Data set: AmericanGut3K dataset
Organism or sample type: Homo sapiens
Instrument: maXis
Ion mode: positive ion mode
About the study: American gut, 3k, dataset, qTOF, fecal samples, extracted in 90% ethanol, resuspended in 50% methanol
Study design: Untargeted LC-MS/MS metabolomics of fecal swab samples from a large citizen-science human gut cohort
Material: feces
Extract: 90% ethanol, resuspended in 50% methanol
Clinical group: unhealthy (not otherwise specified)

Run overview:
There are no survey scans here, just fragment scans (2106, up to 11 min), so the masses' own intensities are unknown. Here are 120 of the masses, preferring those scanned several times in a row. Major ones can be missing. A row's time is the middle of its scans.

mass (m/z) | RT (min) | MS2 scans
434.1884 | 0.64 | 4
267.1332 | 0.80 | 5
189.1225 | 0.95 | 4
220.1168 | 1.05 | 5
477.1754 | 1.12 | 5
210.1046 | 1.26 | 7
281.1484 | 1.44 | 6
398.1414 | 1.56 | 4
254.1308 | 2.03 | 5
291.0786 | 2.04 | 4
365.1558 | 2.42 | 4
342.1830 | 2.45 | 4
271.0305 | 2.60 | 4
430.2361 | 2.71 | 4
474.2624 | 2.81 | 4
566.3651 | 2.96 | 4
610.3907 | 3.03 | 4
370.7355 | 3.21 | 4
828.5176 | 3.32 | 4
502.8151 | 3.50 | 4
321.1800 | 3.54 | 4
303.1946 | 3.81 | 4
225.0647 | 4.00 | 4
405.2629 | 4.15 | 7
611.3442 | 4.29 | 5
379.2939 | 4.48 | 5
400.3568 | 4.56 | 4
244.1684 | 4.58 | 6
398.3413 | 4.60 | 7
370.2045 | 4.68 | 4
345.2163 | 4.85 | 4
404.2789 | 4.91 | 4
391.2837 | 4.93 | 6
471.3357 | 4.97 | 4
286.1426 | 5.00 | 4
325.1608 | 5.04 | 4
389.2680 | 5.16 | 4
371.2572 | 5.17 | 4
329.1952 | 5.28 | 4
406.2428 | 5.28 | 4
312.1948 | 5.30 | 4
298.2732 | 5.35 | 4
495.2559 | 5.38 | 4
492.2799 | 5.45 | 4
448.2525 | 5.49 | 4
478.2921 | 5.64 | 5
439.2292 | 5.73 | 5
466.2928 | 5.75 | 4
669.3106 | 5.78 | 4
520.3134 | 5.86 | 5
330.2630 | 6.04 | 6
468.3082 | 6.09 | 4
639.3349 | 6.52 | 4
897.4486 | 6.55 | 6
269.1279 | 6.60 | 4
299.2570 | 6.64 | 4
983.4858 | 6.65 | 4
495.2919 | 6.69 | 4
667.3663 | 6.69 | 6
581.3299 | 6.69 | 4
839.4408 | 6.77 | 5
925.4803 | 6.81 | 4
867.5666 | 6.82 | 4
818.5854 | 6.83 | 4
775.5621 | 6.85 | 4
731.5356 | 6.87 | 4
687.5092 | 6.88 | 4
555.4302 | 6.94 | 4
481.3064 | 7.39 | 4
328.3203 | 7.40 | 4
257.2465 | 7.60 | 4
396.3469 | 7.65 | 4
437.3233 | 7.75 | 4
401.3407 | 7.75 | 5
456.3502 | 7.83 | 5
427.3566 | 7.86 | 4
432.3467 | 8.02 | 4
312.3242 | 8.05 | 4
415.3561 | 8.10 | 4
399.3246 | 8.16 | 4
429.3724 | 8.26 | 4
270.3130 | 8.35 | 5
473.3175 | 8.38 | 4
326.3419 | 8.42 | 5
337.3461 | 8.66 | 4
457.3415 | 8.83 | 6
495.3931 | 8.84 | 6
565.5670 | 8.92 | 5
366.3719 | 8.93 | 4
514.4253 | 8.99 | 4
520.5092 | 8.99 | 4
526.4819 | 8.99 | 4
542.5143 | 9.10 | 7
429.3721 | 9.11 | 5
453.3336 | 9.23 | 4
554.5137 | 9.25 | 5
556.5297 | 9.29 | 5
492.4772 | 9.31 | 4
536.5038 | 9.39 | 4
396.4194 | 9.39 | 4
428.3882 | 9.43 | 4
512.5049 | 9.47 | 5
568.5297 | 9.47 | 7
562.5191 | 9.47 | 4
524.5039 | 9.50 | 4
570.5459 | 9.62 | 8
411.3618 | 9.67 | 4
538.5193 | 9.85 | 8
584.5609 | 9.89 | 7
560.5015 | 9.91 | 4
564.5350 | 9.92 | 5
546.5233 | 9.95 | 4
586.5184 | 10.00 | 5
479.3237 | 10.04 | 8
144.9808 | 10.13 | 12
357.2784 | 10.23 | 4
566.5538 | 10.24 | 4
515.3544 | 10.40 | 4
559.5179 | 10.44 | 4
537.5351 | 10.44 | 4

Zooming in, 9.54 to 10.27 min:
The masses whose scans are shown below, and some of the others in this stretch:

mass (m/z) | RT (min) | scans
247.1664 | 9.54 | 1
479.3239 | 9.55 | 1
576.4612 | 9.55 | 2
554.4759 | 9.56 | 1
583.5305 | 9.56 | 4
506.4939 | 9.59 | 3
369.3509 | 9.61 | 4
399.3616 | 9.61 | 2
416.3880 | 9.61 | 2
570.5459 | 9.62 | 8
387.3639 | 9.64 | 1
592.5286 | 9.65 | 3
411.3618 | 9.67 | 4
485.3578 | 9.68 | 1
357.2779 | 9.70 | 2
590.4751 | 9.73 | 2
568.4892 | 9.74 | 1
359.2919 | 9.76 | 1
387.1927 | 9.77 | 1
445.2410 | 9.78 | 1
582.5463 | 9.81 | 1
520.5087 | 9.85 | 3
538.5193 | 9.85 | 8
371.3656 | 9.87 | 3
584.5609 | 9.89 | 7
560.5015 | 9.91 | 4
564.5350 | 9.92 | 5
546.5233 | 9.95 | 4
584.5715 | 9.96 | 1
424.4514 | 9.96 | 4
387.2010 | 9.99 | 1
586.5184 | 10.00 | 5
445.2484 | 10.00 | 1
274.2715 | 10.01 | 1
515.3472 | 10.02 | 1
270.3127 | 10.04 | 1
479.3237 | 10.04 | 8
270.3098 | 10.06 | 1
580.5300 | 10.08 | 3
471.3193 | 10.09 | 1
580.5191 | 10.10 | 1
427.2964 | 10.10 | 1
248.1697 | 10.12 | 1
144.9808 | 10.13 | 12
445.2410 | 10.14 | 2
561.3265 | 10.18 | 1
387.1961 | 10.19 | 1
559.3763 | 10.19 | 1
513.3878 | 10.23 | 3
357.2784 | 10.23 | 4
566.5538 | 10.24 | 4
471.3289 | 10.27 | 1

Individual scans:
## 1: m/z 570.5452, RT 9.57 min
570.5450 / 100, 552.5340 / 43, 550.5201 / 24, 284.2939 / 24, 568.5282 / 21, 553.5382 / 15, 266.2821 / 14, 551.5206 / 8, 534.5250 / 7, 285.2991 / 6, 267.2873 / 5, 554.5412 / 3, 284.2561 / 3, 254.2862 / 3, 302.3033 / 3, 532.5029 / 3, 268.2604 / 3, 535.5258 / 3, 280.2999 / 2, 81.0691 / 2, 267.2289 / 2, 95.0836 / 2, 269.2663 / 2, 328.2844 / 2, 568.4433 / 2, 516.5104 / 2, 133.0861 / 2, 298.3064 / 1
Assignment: Ion C35H72NO4+, likely [M+H]+ of C35H71NO4; structure open.
Assigned peaks:
- m/z 81.0691 C6H9+
- m/z 95.0836 C7H11+
- m/z 266.2821 C18H36N+
- m/z 267.2289 C17H31O2+
- m/z 268.2604 C17H34NO+
- m/z 280.2999 C19H38N+
- m/z 284.2561 C17H34NO2+
- m/z 284.2939 C18H38NO+
- m/z 302.3033 C18H40NO2+
- m/z 328.2844 C19H38NO3+
- m/z 534.5250 C35H68NO2+ (2 H2O lost)
- m/z 552.5340 C35H70NO3+ (H2O lost)
- m/z 570.5450 C35H72NO4+ (precursor)

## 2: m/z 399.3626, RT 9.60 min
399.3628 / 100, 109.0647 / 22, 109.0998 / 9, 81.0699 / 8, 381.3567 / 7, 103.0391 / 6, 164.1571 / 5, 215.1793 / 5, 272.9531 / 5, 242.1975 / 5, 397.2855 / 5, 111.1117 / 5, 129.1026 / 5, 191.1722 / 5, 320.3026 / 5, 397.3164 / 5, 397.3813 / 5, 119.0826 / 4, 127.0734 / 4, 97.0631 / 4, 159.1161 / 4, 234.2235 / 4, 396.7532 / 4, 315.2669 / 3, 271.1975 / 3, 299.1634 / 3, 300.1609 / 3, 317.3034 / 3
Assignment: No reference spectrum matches. Formula candidates: C28H47O+, score 0.37. Low-mass fragments fit 159.1161 C12H15+, 129.1026 C6H13N2O+, 81.0699 C6H9+.

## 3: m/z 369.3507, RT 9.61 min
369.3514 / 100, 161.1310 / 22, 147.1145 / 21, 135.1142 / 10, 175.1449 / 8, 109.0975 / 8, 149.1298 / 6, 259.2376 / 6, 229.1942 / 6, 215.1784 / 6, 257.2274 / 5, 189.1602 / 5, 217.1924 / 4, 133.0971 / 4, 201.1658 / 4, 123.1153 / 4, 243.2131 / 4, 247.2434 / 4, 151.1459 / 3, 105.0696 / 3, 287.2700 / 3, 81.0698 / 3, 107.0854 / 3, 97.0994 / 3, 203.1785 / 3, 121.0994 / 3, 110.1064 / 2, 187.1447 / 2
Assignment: Ion C27H45+, likely [M+H-H2O]+ of C27H46O; structure open. This scan alone may not settle the call.
Ranked candidates:
- Cholesterol, CC(C)CCCC(C)C1CCC2C3CC=C4CC(O)CCC4(C)C3CCC12C as [M+H-H2O]+ 22%
- 5-beta-cholestan-3-beta,6-beta-diol, CC(C)CCCC(C)C1CCC2C3CC(O)C4CC(O)CCC4(C)C3CCC12C as [M+H-2H2O]+ 6%
- CC(C)CCCC(C)C1CCC2C3CCC4CC(O)CC(O)C4(C)C3CCC12C as [M+H-2H2O]+ 4%
- 5alpha-Hydroxycholesterol, CC(C)CCCC(C)C1CCC2C3CCC4(O)CC(O)CCC4(C)C3CCC12C as [M+H-2H2O]+ 4%
- none of these 64%
Assigned peaks:
- m/z 81.0698 C6H9+
- m/z 97.0994 C7H13+
- m/z 105.0696 C8H9+
- m/z 107.0854 C8H11+
- m/z 121.0994 C9H13+
- m/z 123.1153 C9H15+
- m/z 147.1145 C11H15+
- m/z 151.1459 C11H19+
- m/z 161.1310 C12H17+
- m/z 203.1785 C15H23+
- m/z 215.1784 C16H23+
- m/z 217.1924 C16H25+
- m/z 229.1942 C17H25+
- m/z 287.2700 C21H35+ (C6H10 lost)
- m/z 369.3514 C27H45+ (precursor)

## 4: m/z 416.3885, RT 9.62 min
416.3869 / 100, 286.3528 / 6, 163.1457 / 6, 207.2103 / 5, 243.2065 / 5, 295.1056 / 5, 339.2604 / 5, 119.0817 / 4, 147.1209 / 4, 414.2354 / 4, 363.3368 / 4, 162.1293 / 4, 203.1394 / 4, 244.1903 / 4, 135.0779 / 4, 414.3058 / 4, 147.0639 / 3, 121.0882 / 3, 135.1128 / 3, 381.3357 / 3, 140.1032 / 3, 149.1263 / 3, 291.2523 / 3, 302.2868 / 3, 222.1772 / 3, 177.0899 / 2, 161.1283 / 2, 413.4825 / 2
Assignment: Ion formula probably C28H50NO+. Another ion of the same compound would help confirm this.

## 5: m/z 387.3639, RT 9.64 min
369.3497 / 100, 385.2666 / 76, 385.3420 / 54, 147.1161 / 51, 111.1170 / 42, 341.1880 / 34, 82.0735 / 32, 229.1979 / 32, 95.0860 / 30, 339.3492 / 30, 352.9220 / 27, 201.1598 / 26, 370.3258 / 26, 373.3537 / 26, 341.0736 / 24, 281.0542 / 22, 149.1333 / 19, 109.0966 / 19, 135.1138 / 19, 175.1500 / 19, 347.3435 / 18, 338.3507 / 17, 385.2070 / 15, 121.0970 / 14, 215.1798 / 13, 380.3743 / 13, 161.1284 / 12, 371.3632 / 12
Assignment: The ion is C27H47O+. This scan alone may not settle the call.

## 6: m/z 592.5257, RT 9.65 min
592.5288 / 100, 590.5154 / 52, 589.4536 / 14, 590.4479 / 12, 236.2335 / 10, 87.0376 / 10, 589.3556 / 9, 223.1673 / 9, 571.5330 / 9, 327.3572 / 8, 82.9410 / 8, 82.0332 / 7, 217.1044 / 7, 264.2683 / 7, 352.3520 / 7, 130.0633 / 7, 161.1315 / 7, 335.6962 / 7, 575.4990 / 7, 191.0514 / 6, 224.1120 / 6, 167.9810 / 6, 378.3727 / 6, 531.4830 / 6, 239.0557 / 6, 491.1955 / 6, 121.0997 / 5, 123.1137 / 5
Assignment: Comes out with scan 1, and the two masses fit one molecule, C35H71NO4, as [M+H]+ there and [M+Na]+ here. The ion is then C35H71NNaO4+.

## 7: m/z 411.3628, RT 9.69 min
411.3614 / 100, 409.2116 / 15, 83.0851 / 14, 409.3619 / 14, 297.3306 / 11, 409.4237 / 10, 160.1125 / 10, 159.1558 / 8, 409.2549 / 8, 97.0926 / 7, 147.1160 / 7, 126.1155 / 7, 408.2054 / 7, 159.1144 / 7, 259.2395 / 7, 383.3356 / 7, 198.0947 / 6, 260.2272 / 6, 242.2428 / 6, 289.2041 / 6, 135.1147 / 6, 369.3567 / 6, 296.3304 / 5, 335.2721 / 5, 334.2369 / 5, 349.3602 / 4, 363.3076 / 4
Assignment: The ion is C29H47O+. This scan alone may not settle the call.

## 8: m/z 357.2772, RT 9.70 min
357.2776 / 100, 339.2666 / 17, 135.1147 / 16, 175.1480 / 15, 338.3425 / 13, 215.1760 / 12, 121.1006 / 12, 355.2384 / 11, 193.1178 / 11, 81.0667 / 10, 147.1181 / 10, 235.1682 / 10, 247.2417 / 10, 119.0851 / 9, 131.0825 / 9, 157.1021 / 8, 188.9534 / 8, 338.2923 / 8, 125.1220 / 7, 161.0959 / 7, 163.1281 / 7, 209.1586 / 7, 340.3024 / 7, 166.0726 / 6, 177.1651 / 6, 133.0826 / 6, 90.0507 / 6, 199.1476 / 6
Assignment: The ion is C24H37O2+.

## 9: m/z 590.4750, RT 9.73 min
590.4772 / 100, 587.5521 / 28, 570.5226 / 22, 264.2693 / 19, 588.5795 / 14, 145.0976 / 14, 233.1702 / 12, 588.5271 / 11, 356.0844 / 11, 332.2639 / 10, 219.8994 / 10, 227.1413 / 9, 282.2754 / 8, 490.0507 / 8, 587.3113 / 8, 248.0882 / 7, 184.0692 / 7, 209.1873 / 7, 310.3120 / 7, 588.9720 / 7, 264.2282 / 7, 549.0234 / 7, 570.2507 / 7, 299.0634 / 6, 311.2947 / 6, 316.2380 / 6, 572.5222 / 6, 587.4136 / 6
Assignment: Ion formula probably C36H64NO5+. This scan alone may not settle the call.

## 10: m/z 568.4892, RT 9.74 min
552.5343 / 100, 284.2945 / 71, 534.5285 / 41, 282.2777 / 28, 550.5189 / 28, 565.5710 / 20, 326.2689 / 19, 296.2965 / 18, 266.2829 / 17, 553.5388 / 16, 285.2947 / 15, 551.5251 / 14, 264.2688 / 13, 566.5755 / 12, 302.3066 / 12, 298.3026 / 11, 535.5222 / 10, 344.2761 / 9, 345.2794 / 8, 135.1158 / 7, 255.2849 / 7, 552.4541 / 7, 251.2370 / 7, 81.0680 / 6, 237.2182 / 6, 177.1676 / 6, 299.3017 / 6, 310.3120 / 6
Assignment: The ion is C34H66NO5+. This scan alone may not settle the call. Much of the strong signal is not assigned to this ion.

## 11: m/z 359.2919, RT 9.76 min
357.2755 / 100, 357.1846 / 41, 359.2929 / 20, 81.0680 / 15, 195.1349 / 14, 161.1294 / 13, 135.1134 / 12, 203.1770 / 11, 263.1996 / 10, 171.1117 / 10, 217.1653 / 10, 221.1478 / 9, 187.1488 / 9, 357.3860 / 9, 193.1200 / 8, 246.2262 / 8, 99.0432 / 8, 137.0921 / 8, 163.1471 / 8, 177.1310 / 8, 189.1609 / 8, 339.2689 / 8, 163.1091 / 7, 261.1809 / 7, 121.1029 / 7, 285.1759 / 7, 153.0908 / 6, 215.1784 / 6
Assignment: Ion formula probably C24H39O2+.

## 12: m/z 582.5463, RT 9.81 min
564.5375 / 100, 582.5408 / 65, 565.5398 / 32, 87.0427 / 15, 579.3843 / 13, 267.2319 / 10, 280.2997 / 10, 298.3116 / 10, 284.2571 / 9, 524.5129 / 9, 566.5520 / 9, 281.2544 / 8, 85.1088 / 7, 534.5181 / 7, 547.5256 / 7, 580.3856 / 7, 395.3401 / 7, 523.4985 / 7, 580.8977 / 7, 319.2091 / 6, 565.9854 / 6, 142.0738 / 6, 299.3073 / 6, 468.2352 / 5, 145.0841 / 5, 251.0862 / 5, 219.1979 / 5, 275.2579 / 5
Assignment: Ion formula probably C36H72NO4+.

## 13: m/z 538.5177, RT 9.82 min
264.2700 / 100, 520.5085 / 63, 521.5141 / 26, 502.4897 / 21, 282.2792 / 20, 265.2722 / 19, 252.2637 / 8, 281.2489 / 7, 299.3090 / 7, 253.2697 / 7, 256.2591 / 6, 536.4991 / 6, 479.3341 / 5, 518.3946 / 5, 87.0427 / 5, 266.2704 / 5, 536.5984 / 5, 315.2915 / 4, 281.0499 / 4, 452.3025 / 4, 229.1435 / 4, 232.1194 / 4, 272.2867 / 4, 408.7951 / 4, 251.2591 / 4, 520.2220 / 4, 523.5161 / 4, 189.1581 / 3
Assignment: The ion is C34H68NO3+. This scan alone may not settle the call.

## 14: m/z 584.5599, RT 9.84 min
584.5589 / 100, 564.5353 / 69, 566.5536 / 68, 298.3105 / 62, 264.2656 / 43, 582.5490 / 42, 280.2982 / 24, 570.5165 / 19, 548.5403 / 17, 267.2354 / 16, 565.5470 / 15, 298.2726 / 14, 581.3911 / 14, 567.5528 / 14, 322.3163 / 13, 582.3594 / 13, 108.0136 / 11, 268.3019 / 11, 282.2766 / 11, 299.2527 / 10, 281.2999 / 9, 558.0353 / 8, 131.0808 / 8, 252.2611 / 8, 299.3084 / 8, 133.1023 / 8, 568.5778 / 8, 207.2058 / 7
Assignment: Ion formula probably C36H74NO4+.

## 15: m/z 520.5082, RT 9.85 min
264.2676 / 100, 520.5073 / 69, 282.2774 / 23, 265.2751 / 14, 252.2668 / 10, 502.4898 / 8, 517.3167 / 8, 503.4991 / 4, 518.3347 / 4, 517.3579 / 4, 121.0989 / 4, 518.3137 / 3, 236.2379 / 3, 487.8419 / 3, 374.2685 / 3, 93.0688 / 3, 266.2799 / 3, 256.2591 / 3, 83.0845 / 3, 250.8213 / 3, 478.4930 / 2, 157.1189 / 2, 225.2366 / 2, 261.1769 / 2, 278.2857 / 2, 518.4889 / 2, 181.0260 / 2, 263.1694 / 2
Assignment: The ion is C34H66NO2+.
Assigned peaks:
- m/z 252.2668 C17H34N+
- m/z 264.2676 C18H34N+
- m/z 282.2774 C18H36NO+
- m/z 520.5073 C34H66NO2+ (precursor)

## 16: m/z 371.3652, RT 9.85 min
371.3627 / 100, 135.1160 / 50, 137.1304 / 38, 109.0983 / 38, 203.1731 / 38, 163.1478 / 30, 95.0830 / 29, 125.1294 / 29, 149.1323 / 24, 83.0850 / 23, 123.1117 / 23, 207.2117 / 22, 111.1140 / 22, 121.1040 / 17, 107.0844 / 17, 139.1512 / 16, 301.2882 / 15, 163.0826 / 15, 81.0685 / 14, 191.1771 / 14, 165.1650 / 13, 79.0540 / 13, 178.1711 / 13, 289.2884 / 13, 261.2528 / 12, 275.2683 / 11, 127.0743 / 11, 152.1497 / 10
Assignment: The ion is C27H47+. This scan alone may not settle the call.

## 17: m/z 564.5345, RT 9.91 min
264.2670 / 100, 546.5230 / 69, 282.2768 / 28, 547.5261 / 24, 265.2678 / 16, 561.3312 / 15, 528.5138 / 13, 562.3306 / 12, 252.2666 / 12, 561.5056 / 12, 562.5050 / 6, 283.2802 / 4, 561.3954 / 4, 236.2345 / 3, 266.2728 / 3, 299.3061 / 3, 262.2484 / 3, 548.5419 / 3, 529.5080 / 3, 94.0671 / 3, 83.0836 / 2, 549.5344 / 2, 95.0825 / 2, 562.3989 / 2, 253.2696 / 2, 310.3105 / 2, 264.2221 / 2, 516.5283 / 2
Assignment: [M+H]+ of Cer 18:1;O2/18:1, C36H69NO3 (rule-based lipid annotation).
Assigned peaks:
- m/z 252.2666 C17H34N+
- m/z 264.2670 C18H34N+
- m/z 282.2768 C18H36NO+
- m/z 528.5138 C36H66NO+ (2 H2O lost)
- m/z 546.5230 C36H68NO2+ (H2O lost)

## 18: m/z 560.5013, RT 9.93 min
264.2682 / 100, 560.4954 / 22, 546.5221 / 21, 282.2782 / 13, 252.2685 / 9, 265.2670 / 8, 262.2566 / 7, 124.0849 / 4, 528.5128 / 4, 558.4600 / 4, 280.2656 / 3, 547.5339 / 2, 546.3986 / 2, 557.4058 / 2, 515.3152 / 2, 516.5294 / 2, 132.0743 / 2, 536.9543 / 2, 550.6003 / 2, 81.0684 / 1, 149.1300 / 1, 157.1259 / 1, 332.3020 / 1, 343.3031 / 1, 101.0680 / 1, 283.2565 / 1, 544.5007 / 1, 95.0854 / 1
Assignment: Tentatively the lipid Cer 36:4;O2 (C36H65NO3, [M+H]+). This scan alone may not settle the call.
Assigned peaks:
- m/z 252.2685 C17H34N+
- m/z 264.2682 C18H34N+
- m/z 282.2782 C18H36NO+
- m/z 560.4954 C36H66NO3+ (precursor)

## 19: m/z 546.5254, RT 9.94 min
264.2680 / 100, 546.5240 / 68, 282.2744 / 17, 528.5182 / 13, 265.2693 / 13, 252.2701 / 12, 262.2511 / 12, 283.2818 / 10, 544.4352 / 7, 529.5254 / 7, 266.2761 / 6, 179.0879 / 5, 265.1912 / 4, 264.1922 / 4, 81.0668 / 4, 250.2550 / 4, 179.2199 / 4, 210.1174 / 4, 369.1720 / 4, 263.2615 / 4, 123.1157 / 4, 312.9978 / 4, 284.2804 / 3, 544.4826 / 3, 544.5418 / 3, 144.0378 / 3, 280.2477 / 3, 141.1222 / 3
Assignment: Appears at about the same time as scan 17, and together they fit one molecule, C36H69NO3, as [M+H]+ there and [M+H-H2O]+ here. That would make the ion C36H68NO2+.
Assigned peaks:
- m/z 262.2511 C18H32N+
- m/z 264.1922 C16H26NO2+
- m/z 264.2680 C18H34N+
- m/z 546.5240 C36H68NO2+ (precursor)

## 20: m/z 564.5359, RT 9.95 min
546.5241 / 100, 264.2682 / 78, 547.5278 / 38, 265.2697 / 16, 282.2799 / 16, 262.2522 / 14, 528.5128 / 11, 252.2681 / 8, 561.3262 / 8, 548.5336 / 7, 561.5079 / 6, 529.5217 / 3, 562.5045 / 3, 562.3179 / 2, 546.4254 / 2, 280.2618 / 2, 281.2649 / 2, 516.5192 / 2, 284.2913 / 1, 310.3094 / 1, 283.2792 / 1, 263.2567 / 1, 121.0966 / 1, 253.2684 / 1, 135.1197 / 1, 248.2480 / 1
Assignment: [M+H]+ of Cer 18:1;O2/18:1, C36H69NO3 (rule-based lipid annotation).
Assigned peaks:
- m/z 252.2681 C17H34N+
- m/z 262.2522 C18H32N+
- m/z 264.2682 C18H34N+
- m/z 528.5128 C36H66NO+ (2 H2O lost)
- m/z 546.5241 C36H68NO2+ (H2O lost)

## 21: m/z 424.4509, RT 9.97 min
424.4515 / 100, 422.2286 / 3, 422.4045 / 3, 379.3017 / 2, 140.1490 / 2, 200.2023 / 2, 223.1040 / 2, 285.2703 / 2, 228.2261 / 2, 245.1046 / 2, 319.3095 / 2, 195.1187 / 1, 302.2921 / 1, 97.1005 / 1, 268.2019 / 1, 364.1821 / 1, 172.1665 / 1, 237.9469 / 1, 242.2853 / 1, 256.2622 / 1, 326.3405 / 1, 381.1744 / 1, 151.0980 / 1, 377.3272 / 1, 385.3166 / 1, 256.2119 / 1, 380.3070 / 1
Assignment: Ion formula probably C28H58NO+. This scan alone may not settle the call.

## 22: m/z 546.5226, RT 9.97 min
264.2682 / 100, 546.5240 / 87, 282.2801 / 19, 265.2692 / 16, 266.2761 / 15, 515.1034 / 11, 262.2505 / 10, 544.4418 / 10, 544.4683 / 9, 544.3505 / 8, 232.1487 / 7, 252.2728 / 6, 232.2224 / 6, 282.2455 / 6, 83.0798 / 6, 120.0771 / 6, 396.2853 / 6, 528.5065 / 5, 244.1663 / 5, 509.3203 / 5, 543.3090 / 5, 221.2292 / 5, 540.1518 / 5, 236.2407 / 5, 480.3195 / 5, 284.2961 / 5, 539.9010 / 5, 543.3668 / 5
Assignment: Appears at about the same time as scan 17, and the two masses fit one molecule, C36H69NO3, as [M+H]+ there and [M+H-H2O]+ here. That would make the ion C36H68NO2+.
Assigned peaks:
- m/z 262.2505 C18H32N+
- m/z 264.2682 C18H34N+
- m/z 528.5065 C36H66NO+ (H2O lost)
- m/z 546.5240 C36H68NO2+ (precursor)

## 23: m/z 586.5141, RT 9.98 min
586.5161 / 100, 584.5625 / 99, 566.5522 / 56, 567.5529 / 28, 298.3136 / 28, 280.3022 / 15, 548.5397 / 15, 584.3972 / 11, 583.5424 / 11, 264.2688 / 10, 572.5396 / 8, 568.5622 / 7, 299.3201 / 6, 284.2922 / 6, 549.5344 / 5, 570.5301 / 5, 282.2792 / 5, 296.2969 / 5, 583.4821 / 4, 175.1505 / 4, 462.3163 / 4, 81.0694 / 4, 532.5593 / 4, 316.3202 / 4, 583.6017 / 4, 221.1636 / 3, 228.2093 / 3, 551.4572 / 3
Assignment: Appears at about the same time as scan 17, and the two masses fit one molecule, C36H69NO3, as [M+H]+ there and [M+Na]+ here. Going by this scan only: Ion formula probably C38H68NO3+. This scan alone may not settle the call. Much of the strong signal is not assigned to this ion.

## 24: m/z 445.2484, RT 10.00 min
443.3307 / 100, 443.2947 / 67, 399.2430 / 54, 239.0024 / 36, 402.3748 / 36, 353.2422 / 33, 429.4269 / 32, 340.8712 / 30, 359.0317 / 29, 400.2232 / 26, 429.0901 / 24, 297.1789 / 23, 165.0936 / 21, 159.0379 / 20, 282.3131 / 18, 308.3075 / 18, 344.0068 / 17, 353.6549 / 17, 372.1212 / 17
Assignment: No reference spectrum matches. No formula scored well. Losses from the precursor: CH3NO to 400.2232, CH2O2 to 399.2430.

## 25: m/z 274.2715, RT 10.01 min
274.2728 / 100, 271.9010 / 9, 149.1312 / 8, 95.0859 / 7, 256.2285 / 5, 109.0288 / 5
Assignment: Ion formula probably C16H36NO2+. This scan alone may not settle the call.

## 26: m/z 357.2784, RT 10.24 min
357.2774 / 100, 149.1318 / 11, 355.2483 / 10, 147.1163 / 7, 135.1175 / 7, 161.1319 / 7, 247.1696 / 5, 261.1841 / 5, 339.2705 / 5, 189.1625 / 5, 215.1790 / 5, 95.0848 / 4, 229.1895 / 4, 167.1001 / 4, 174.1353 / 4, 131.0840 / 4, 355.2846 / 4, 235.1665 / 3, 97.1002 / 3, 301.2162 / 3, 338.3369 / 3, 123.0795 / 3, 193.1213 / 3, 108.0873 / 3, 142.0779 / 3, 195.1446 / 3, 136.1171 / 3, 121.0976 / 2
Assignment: The ion is C24H37O2+.
Assigned peaks:
- m/z 95.0848 C7H11+
- m/z 97.1002 C7H13+
- m/z 123.0795 C8H11O+
- m/z 131.0840 C10H11+
- m/z 147.1163 C11H15+
- m/z 149.1318 C11H17+
- m/z 161.1319 C12H17+
- m/z 189.1625 C14H21+
- m/z 193.1213 C12H17O2+
- m/z 215.1790 C16H23+
- m/z 235.1665 C15H23O2+
- m/z 247.1696 C16H23O2+
- m/z 261.1841 C17H25O2+ (C7H12 lost)
- m/z 301.2162 C20H29O2+ (C4H8 lost)
- m/z 357.2774 C24H37O2+ (precursor)

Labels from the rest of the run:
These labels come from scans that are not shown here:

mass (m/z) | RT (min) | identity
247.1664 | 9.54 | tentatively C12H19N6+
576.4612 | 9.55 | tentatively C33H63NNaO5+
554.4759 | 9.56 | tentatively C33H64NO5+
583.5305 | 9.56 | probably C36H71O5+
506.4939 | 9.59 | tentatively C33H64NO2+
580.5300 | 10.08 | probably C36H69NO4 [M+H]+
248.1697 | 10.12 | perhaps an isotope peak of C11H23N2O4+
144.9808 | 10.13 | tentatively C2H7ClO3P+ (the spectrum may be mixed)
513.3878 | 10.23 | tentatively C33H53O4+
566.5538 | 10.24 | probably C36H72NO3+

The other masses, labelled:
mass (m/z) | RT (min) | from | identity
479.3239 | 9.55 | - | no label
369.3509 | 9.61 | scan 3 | probably C27H46O [M+H-H2O]+
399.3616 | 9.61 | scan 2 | no label
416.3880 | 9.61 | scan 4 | tentatively C28H50NO+
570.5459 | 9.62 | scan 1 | probably C35H71NO4 [M+H]+
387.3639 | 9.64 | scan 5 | probably C27H47O+
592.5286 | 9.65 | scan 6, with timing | probably [M+Na]+ of the molecule that gives 570.5459 (C35H71NO4)
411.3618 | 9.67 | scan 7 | probably C29H47O+
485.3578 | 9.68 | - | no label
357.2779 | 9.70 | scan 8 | probably C24H37O2+
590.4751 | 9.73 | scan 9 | tentatively C36H64NO5+
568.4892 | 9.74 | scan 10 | probably C34H66NO5+ (the spectrum may be mixed)
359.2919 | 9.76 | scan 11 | tentatively C24H39O2+
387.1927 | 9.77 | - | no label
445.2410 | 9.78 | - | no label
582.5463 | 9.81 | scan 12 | tentatively C36H72NO4+
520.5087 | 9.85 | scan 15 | C34H66NO2+
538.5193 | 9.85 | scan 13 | probably C34H68NO3+
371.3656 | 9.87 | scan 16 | probably C27H47+
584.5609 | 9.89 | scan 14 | tentatively C36H74NO4+
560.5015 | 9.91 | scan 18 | tentatively Cer 36:4;O2, C36H65NO3 [M+H]+
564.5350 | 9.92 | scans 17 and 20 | Cer 18:1;O2/18:1, C36H69NO3 [M+H]+
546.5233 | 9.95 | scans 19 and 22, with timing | probably [M+H-H2O]+ of the molecule that gives 564.5350 (Cer 18:1;O2/18:1)
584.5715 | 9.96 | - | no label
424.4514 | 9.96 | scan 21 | tentatively C28H58NO+
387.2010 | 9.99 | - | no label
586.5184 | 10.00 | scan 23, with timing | tentatively C38H68NO3+ (the spectrum may be mixed), though it may just be [M+Na]+ of the molecule that gives 564.5350 (Cer 18:1;O2/18:1)
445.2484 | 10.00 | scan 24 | no label
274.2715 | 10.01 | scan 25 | tentatively C16H36NO2+
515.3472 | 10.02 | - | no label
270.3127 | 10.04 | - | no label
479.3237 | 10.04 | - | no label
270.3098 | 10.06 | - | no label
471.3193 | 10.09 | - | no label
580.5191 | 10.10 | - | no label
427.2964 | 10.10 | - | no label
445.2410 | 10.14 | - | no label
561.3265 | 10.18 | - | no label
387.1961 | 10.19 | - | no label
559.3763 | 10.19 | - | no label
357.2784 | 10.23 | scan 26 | C24H37O2+
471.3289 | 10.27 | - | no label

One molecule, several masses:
- At 9.62 min, 2 masses probably come from one molecule, C35H71NO4: 570.5459 [M+H]+ and 592.5286 [M+Na]+.
- At 9.92 min, 2 masses probably come from one molecule, Cer 18:1;O2/18:1 (C36H69NO3): 564.5350 [M+H]+ and 546.5233 [M+H-H2O]+.